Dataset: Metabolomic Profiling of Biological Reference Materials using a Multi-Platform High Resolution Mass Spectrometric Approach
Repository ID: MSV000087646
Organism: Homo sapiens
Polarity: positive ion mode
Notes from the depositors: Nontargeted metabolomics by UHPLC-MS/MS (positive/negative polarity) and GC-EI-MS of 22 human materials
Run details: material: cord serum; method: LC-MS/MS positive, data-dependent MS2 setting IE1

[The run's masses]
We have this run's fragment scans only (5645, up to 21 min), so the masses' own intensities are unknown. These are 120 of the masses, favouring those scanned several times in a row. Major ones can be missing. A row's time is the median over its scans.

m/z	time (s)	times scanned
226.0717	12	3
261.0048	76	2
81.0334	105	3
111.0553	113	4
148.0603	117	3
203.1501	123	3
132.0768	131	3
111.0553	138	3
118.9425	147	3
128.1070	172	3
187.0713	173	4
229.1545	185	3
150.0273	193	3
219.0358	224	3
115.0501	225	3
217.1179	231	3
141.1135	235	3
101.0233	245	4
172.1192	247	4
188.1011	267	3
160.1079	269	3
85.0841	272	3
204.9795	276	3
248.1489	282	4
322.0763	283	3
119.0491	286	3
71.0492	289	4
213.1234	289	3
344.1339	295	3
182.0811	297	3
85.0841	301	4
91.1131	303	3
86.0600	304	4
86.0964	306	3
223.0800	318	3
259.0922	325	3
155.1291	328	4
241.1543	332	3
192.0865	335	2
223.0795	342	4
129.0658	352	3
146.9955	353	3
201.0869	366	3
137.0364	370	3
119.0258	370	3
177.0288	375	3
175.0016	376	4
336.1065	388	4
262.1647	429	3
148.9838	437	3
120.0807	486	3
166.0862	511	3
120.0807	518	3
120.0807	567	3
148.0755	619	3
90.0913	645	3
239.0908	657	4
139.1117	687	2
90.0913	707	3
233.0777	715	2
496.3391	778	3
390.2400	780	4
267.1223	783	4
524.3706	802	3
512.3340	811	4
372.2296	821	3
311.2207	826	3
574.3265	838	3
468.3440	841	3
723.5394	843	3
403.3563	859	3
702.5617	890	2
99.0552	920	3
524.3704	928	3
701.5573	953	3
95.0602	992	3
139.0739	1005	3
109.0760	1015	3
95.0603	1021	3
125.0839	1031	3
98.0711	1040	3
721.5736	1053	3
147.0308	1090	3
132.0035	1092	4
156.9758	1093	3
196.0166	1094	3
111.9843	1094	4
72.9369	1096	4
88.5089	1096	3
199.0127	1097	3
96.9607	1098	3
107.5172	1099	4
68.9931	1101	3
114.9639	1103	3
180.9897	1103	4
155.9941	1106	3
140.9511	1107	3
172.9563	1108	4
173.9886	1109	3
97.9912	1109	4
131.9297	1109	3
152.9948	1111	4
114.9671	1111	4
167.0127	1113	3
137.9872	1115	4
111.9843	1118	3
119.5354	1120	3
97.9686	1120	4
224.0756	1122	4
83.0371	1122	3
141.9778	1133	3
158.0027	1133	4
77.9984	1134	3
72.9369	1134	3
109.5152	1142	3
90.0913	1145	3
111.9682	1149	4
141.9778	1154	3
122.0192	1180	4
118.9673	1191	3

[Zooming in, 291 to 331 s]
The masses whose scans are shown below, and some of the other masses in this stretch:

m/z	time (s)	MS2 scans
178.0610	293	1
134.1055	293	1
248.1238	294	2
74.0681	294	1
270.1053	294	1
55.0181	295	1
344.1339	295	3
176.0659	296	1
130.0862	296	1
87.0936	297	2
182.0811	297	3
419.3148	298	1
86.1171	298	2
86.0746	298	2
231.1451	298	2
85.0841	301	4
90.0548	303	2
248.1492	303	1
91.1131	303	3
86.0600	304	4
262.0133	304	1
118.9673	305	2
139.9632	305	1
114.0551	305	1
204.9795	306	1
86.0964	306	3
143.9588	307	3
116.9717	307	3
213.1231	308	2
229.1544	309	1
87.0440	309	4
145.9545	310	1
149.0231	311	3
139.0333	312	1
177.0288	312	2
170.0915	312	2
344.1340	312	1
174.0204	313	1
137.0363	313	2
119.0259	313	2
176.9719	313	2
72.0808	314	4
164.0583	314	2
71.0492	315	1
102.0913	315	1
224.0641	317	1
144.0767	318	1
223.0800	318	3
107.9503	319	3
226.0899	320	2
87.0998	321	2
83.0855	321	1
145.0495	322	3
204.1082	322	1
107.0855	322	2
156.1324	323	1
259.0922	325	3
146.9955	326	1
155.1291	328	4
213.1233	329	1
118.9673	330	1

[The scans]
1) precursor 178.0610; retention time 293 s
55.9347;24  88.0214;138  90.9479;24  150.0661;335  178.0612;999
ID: Ion formula C8H8N3O2+; adduct and structure open. Confidence 0.99.
Peak assignments: 178.0612 = C8H8N3O2+ (precursor); 150.0661 = C7H8N3O+ (CO lost)

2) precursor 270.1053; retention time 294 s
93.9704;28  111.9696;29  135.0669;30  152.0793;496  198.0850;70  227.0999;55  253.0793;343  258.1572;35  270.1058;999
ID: Likely formula C9H17N3O5 ([M+Na]+, ion C9H17N3NaO5+). Confidence 0.98. Likely class: Carboxylic acids and derivatives.
Chance of each structure for C9H17N3O5 [M+Na]+: CC(O)C(=O)NC(CCCNC(N)=O)C(=O)O (in silico), p=0.13; not listed, p=0.87
Peak assignments: 270.1058 = C9H17N3NaO5+ (precursor); 253.0793 = C9H14N2NaO5+ (NH3 lost); 227.0999 = C8H16N2NaO4+ (HNCO lost); 198.0850 = C6H13N3NaO3+ (C3H4O2 lost); 152.0793 = C5H11N3NaO+

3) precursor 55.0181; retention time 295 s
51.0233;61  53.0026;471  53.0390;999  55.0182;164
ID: Ion formula C3H3O+; adduct and structure open. May be an in-source fragment.

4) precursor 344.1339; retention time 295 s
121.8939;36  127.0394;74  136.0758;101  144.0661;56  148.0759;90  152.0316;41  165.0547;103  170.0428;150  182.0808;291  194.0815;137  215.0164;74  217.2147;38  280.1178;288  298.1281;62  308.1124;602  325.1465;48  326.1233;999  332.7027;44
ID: Likely formula C15H21NO8 ([M+H]+, ion C15H22NO8+). Confidence 0.98. Likely class: Carboxylic acids and derivatives.
Chance of each structure for C15H21NO8 [M+H]+: N-(1-deoxy-fructopyranos-1-yl)-tyrosine betaine, O=C(O)C(Cc1ccc(O)cc1)NCC1(O)OCC(O)C(O)C1O, p=0.15; N-Fructosyl tyrosine, O=C(O)C(Cc1ccc(O)cc1)NCC1(O)OC(CO)C(O)C1O, p=0.11; O=C(O)C(Cc1ccc(O)cc1)NCC(=O)C(O)C(O)C(O)CO, p=0.03; not listed, p=0.71
Peak assignments: 326.1233 = C15H20NO7+ (H2O lost); 308.1124 = C15H18NO6+ (2 H2O lost); 298.1281 = C14H20NO6+ (CH2O2 lost); 280.1178 = C14H18NO5+ (CH2O2 + H2O lost); 194.0815 = C10H12NO3+; 182.0808 = C9H12NO3+; 165.0547 = C9H9O3+; 148.0759 = C9H10NO+; 144.0661 = C6H10NO3+; 136.0758 = C8H10NO+; 127.0394 = C6H7O3+

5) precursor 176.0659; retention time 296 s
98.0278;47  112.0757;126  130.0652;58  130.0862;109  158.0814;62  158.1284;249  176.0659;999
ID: Formula: undetermined. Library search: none.

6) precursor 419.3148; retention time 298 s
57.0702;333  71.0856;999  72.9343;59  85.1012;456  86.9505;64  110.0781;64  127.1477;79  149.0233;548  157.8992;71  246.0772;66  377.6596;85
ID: Likely formula C26H42O4 ([M+H]+, ion C26H43O4+). Confidence 0.95. Likely class: Benzene and substituted derivatives.
Peak assignments: 149.0233 = C8H5O3+; 127.1477 = C9H19+; 85.1012 = C6H13+; 71.0856 = C5H11+; 57.0702 = C4H9+

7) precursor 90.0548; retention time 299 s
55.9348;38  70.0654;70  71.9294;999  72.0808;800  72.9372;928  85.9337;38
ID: Best ion formula, uncertain: C3H8NO2+. Much of the strong signal is not assigned to this ion.

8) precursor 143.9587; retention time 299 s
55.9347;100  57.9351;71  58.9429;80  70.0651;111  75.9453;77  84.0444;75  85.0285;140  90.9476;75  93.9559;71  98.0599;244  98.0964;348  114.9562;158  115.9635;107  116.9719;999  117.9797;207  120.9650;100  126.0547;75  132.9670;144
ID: Likely inorganic or metal-containing ion. Confidence 0.80.

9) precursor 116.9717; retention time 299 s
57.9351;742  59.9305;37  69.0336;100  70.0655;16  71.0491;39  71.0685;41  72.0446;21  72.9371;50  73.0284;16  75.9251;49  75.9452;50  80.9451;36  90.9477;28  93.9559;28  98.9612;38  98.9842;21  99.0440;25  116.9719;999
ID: Likely inorganic or metal-containing ion. Confidence 0.80.

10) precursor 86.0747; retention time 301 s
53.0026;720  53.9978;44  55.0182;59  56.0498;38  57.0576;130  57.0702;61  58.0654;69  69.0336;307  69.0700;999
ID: Small ions: 69.0700 C5H9+, 57.0702 C4H9+. Formula: undetermined. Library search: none.

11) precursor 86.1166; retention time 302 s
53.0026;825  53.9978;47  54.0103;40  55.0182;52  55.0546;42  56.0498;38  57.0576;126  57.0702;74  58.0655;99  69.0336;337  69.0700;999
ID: Formula: undetermined. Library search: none.

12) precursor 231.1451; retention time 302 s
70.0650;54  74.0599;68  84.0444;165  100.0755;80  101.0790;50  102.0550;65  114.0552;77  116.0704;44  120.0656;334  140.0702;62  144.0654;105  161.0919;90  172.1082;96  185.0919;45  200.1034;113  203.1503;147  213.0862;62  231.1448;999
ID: Likely formula C9H18N4O3 ([M+H]+, ion C9H19N4O3+). Confidence 0.83. Likely class: Carboxylic acids and derivatives.
Chance of each structure for C9H18N4O3 [M+H]+: CN=C(NC)NCCCC(NC=O)C(=O)O (in silico), p=0.14; not listed, p=0.86
Peak assignments: 231.1448 = C9H19N4O3+ (precursor); 203.1503 = C8H19N4O2+ (CO lost); 200.1034 = C8H14N3O3+ (CH5N lost); 185.0919 = C8H13N2O3+ (CH6N2 lost); 172.1082 = C7H14N3O2+ (C2H5NO lost); 161.0919 = C6H13N2O3+ (C3H6N2 lost); 144.0654 = C6H10NO3+ (C3H9N3 lost); 140.0702 = C7H10NO2+ (C2H9N3O lost); 120.0656 = C4H10NO3+; 116.0704 = C5H10NO2+; 114.0552 = C5H8NO2+; 102.0550 = C4H8NO2+; 100.0755 = C5H10NO+; 84.0444 = C4H6NO+; 74.0599 = C3H8NO+; 70.0650 = C4H8N+

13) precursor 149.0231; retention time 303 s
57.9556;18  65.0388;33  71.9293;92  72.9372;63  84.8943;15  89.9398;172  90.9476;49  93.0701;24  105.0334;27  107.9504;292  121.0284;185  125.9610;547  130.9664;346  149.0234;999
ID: Likely inorganic or metal-containing ion. Confidence 0.80.

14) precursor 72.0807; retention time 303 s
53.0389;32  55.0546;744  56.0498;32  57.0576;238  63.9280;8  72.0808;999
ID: Ion formula C4H10N+; adduct and structure open. Confidence 1.00.
Peak assignments: 72.0808 = C4H10N+ (precursor); 56.0498 = C3H6N+ (CH4 lost); 55.0546 = C4H7+ (NH3 lost)

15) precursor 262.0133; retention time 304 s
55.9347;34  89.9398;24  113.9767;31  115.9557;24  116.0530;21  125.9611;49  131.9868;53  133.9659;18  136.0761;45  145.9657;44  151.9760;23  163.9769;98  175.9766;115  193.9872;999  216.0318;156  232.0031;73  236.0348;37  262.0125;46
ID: Likely iron adduct ion: FeC8H14O6+. Confidence 0.69.

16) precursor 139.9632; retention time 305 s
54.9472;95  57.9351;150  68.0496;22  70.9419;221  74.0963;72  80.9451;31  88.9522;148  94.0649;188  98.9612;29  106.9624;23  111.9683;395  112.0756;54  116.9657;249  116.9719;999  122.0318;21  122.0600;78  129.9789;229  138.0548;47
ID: Likely inorganic or metal-containing ion. Confidence 0.80.

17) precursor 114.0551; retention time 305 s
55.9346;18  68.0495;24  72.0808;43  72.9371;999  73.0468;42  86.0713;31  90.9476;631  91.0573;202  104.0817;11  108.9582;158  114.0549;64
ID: Best ion formula, uncertain: C5H8NO2+. May be an in-source fragment. Much of the strong signal is not assigned to this ion.

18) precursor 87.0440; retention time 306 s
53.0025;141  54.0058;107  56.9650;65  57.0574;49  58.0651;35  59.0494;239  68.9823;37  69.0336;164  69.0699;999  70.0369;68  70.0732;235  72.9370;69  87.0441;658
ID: Likely formula C4H6O2 ([M+H]+, ion C4H7O2+).

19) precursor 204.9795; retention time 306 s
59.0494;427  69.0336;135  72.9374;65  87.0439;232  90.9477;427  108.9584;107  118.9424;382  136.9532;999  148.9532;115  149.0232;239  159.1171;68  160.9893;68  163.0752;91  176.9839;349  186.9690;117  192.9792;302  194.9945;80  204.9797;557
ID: Likely inorganic or metal-containing ion. Confidence 0.80.

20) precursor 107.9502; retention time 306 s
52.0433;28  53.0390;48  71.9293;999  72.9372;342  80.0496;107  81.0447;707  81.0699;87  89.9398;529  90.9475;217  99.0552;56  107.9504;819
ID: Likely inorganic or metal-containing ion. Confidence 0.80.

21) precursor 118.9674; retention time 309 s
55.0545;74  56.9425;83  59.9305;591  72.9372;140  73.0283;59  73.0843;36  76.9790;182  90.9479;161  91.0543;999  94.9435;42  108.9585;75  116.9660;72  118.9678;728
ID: Likely inorganic or metal-containing ion. Confidence 0.80.

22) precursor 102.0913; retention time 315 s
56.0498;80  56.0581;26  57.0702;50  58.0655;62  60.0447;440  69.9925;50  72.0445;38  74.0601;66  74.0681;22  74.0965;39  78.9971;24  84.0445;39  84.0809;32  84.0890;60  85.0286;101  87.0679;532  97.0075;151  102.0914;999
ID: Ion formula C5H12NO+; adduct and structure open. Confidence 1.00.
Peak assignments: 102.0914 = C5H12NO+ (precursor); 84.0809 = C5H10N+ (H2O lost); 74.0965 = C4H12N+ (CO lost); 74.0601 = C3H8NO+ (C2H4 lost); 72.0445 = C3H6NO+ (C2H6 lost); 60.0447 = C2H6NO+ (C3H6 lost); 58.0655 = C3H8N+ (C2H4O lost); 57.0702 = C4H9+ (CH3NO lost); 56.0498 = C3H6N+ (C2H6O lost)

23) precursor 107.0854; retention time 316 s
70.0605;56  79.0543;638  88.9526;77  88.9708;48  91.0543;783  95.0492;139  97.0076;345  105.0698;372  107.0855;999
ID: Ion formula C8H11+; adduct and structure open. Confidence 1.00.
Chance of each structure for C8H12O [M+H-H2O]+: 2,5-dimethylcyclohexa-2,4-dien-1-ol, CC1=CC=C(C)C(O)C1, p=0.07; 1,5-dimethylcyclohexa-2,4-dien-1-ol, CC1=CC=CC(C)(O)C1, p=0.06; 1,4-dimethylcyclohexa-2,4-dien-1-ol, CC1=CCC(C)(O)C=C1, p=0.05; not listed, p=0.82
Peak assignments: 107.0855 = C8H11+ (precursor); 91.0543 = C7H7+ (CH4 lost); 79.0543 = C6H7+ (C2H4 lost)

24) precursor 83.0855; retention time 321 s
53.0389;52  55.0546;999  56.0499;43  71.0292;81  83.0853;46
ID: Ion formula C6H11+; adduct and structure open. Confidence 1.00.
Peak assignments: 83.0853 = C6H11+ (precursor); 55.0546 = C4H7+ (C2H4 lost); 53.0389 = C4H5+ (C2H6 lost)

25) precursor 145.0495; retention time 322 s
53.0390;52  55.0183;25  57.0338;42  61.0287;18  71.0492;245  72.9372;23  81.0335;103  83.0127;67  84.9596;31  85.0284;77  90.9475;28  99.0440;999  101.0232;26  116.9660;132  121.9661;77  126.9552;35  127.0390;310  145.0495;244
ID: Ion formula C6H9O4+; adduct and structure open. Confidence 1.00.
Peak assignments: 145.0495 = C6H9O4+ (precursor); 127.0390 = C6H7O3+ (H2O lost); 99.0440 = C5H7O2+ (CH2O2 lost); 85.0284 = C4H5O2+ (C2H4O2 lost); 83.0127 = C4H3O2+ (C2H6O2 lost); 81.0335 = C5H5O+ (CH2O2 + H2O lost); 71.0492 = C4H7O+ (C2H2O3 lost); 57.0338 = C3H5O+ (C3H4O3 lost); 53.0390 = C4H5+ (C2H4O4 lost)

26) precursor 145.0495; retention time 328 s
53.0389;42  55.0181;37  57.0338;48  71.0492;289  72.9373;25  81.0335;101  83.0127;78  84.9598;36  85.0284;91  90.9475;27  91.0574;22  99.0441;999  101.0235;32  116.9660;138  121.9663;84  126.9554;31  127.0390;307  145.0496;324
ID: Ion formula C6H9O4+; adduct and structure open. Confidence 1.00.
Peak assignments: 145.0496 = C6H9O4+ (precursor); 127.0390 = C6H7O3+ (H2O lost); 99.0441 = C5H7O2+ (CH2O2 lost); 85.0284 = C4H5O2+ (C2H4O2 lost); 83.0127 = C4H3O2+ (C2H6O2 lost); 81.0335 = C5H5O+ (CH2O2 + H2O lost); 71.0492 = C4H7O+ (C2H2O3 lost); 57.0338 = C3H5O+ (C3H4O3 lost); 53.0389 = C4H5+ (C2H4O4 lost)

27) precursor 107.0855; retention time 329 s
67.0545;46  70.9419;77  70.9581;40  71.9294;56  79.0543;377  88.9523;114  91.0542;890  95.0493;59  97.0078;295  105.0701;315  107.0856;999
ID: Ion formula C8H11+; adduct and structure open. Confidence 1.00.
Chance of each structure for C8H12O [M+H-H2O]+: 2,5-dimethylcyclohexa-2,4-dien-1-ol, CC1=CC=C(C)C(O)C1, p=0.07; 1,5-dimethylcyclohexa-2,4-dien-1-ol, CC1=CC=CC(C)(O)C1, p=0.06; 1,4-dimethylcyclohexa-2,4-dien-1-ol, CC1=CCC(C)(O)C=C1, p=0.05; not listed, p=0.82
Peak assignments: 107.0856 = C8H11+ (precursor); 91.0542 = C7H7+ (CH4 lost); 79.0543 = C6H7+ (C2H4 lost); 67.0545 = C5H7+ (C3H4 lost)

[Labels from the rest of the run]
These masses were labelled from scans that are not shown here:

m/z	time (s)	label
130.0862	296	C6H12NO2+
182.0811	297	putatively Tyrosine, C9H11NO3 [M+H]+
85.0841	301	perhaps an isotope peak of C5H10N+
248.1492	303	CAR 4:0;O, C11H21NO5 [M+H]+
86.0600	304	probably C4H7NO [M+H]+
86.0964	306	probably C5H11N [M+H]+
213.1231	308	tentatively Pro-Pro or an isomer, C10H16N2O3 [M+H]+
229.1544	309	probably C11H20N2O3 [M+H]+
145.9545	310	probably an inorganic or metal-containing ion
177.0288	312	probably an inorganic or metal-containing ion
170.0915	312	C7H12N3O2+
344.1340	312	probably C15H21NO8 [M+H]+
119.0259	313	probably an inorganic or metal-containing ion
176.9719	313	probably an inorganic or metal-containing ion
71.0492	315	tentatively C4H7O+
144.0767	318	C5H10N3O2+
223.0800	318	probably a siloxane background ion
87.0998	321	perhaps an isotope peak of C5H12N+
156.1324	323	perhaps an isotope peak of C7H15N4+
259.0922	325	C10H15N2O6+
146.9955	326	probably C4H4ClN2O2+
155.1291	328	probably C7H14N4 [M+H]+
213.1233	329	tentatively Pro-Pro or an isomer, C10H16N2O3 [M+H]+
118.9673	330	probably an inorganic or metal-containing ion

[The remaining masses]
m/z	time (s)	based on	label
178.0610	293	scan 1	C8H8N3O2+
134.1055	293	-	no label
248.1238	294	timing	probably [M+H]+ of the molecule that gives 270.1053 (C9H17N3O5)
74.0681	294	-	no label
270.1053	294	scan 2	probably C9H17N3O5 [M+Na]+
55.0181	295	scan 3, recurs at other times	probably C3H3O+ (perhaps background, or a peak's tail)
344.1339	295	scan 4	probably C15H21NO8 [M+H]+
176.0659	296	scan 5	no label
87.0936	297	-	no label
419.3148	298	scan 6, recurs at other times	probably C26H42O4 [M+H]+ (perhaps background, or a peak's tail)
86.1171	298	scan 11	no label
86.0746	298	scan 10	no label
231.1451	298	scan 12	probably C9H18N4O3 [M+H]+
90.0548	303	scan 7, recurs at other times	tentatively C3H8NO2+ (the spectrum may be mixed) (perhaps background, or a peak's tail)
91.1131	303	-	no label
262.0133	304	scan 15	probably an iron adduct ion
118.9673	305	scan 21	probably an inorganic or metal-containing ion
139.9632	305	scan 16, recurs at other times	probably an inorganic or metal-containing ion (perhaps background, or a peak's tail)
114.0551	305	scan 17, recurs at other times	tentatively C5H8NO2+ (the spectrum may be mixed) (perhaps background, or a peak's tail)
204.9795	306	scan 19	probably an inorganic or metal-containing ion
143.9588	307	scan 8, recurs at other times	probably an inorganic or metal-containing ion (perhaps background, or a peak's tail)
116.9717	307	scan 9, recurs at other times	probably an inorganic or metal-containing ion (perhaps background, or a peak's tail)
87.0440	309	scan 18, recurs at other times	probably C4H6O2 [M+H]+ (perhaps background, or a peak's tail)
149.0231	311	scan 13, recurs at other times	probably an inorganic or metal-containing ion (perhaps background, or a peak's tail)
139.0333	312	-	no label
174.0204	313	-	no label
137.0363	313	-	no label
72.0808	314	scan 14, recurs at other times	C4H10N+ (perhaps background, or a peak's tail)
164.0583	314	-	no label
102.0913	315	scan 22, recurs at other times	C5H12NO+ (perhaps background, or a peak's tail)
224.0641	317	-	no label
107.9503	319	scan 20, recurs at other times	probably an inorganic or metal-containing ion (perhaps background, or a peak's tail)
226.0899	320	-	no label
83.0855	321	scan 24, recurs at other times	C6H11+ (perhaps background, or a peak's tail)
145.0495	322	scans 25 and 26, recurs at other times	C6H9O4+ (perhaps background, or a peak's tail)
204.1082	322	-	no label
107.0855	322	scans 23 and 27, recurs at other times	C8H11+ (perhaps background, or a peak's tail)

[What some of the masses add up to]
- At 294 s, 2 masses probably come from one molecule, C9H17N3O5: 270.1053 [M+Na]+ and 248.1238 [M+H]+.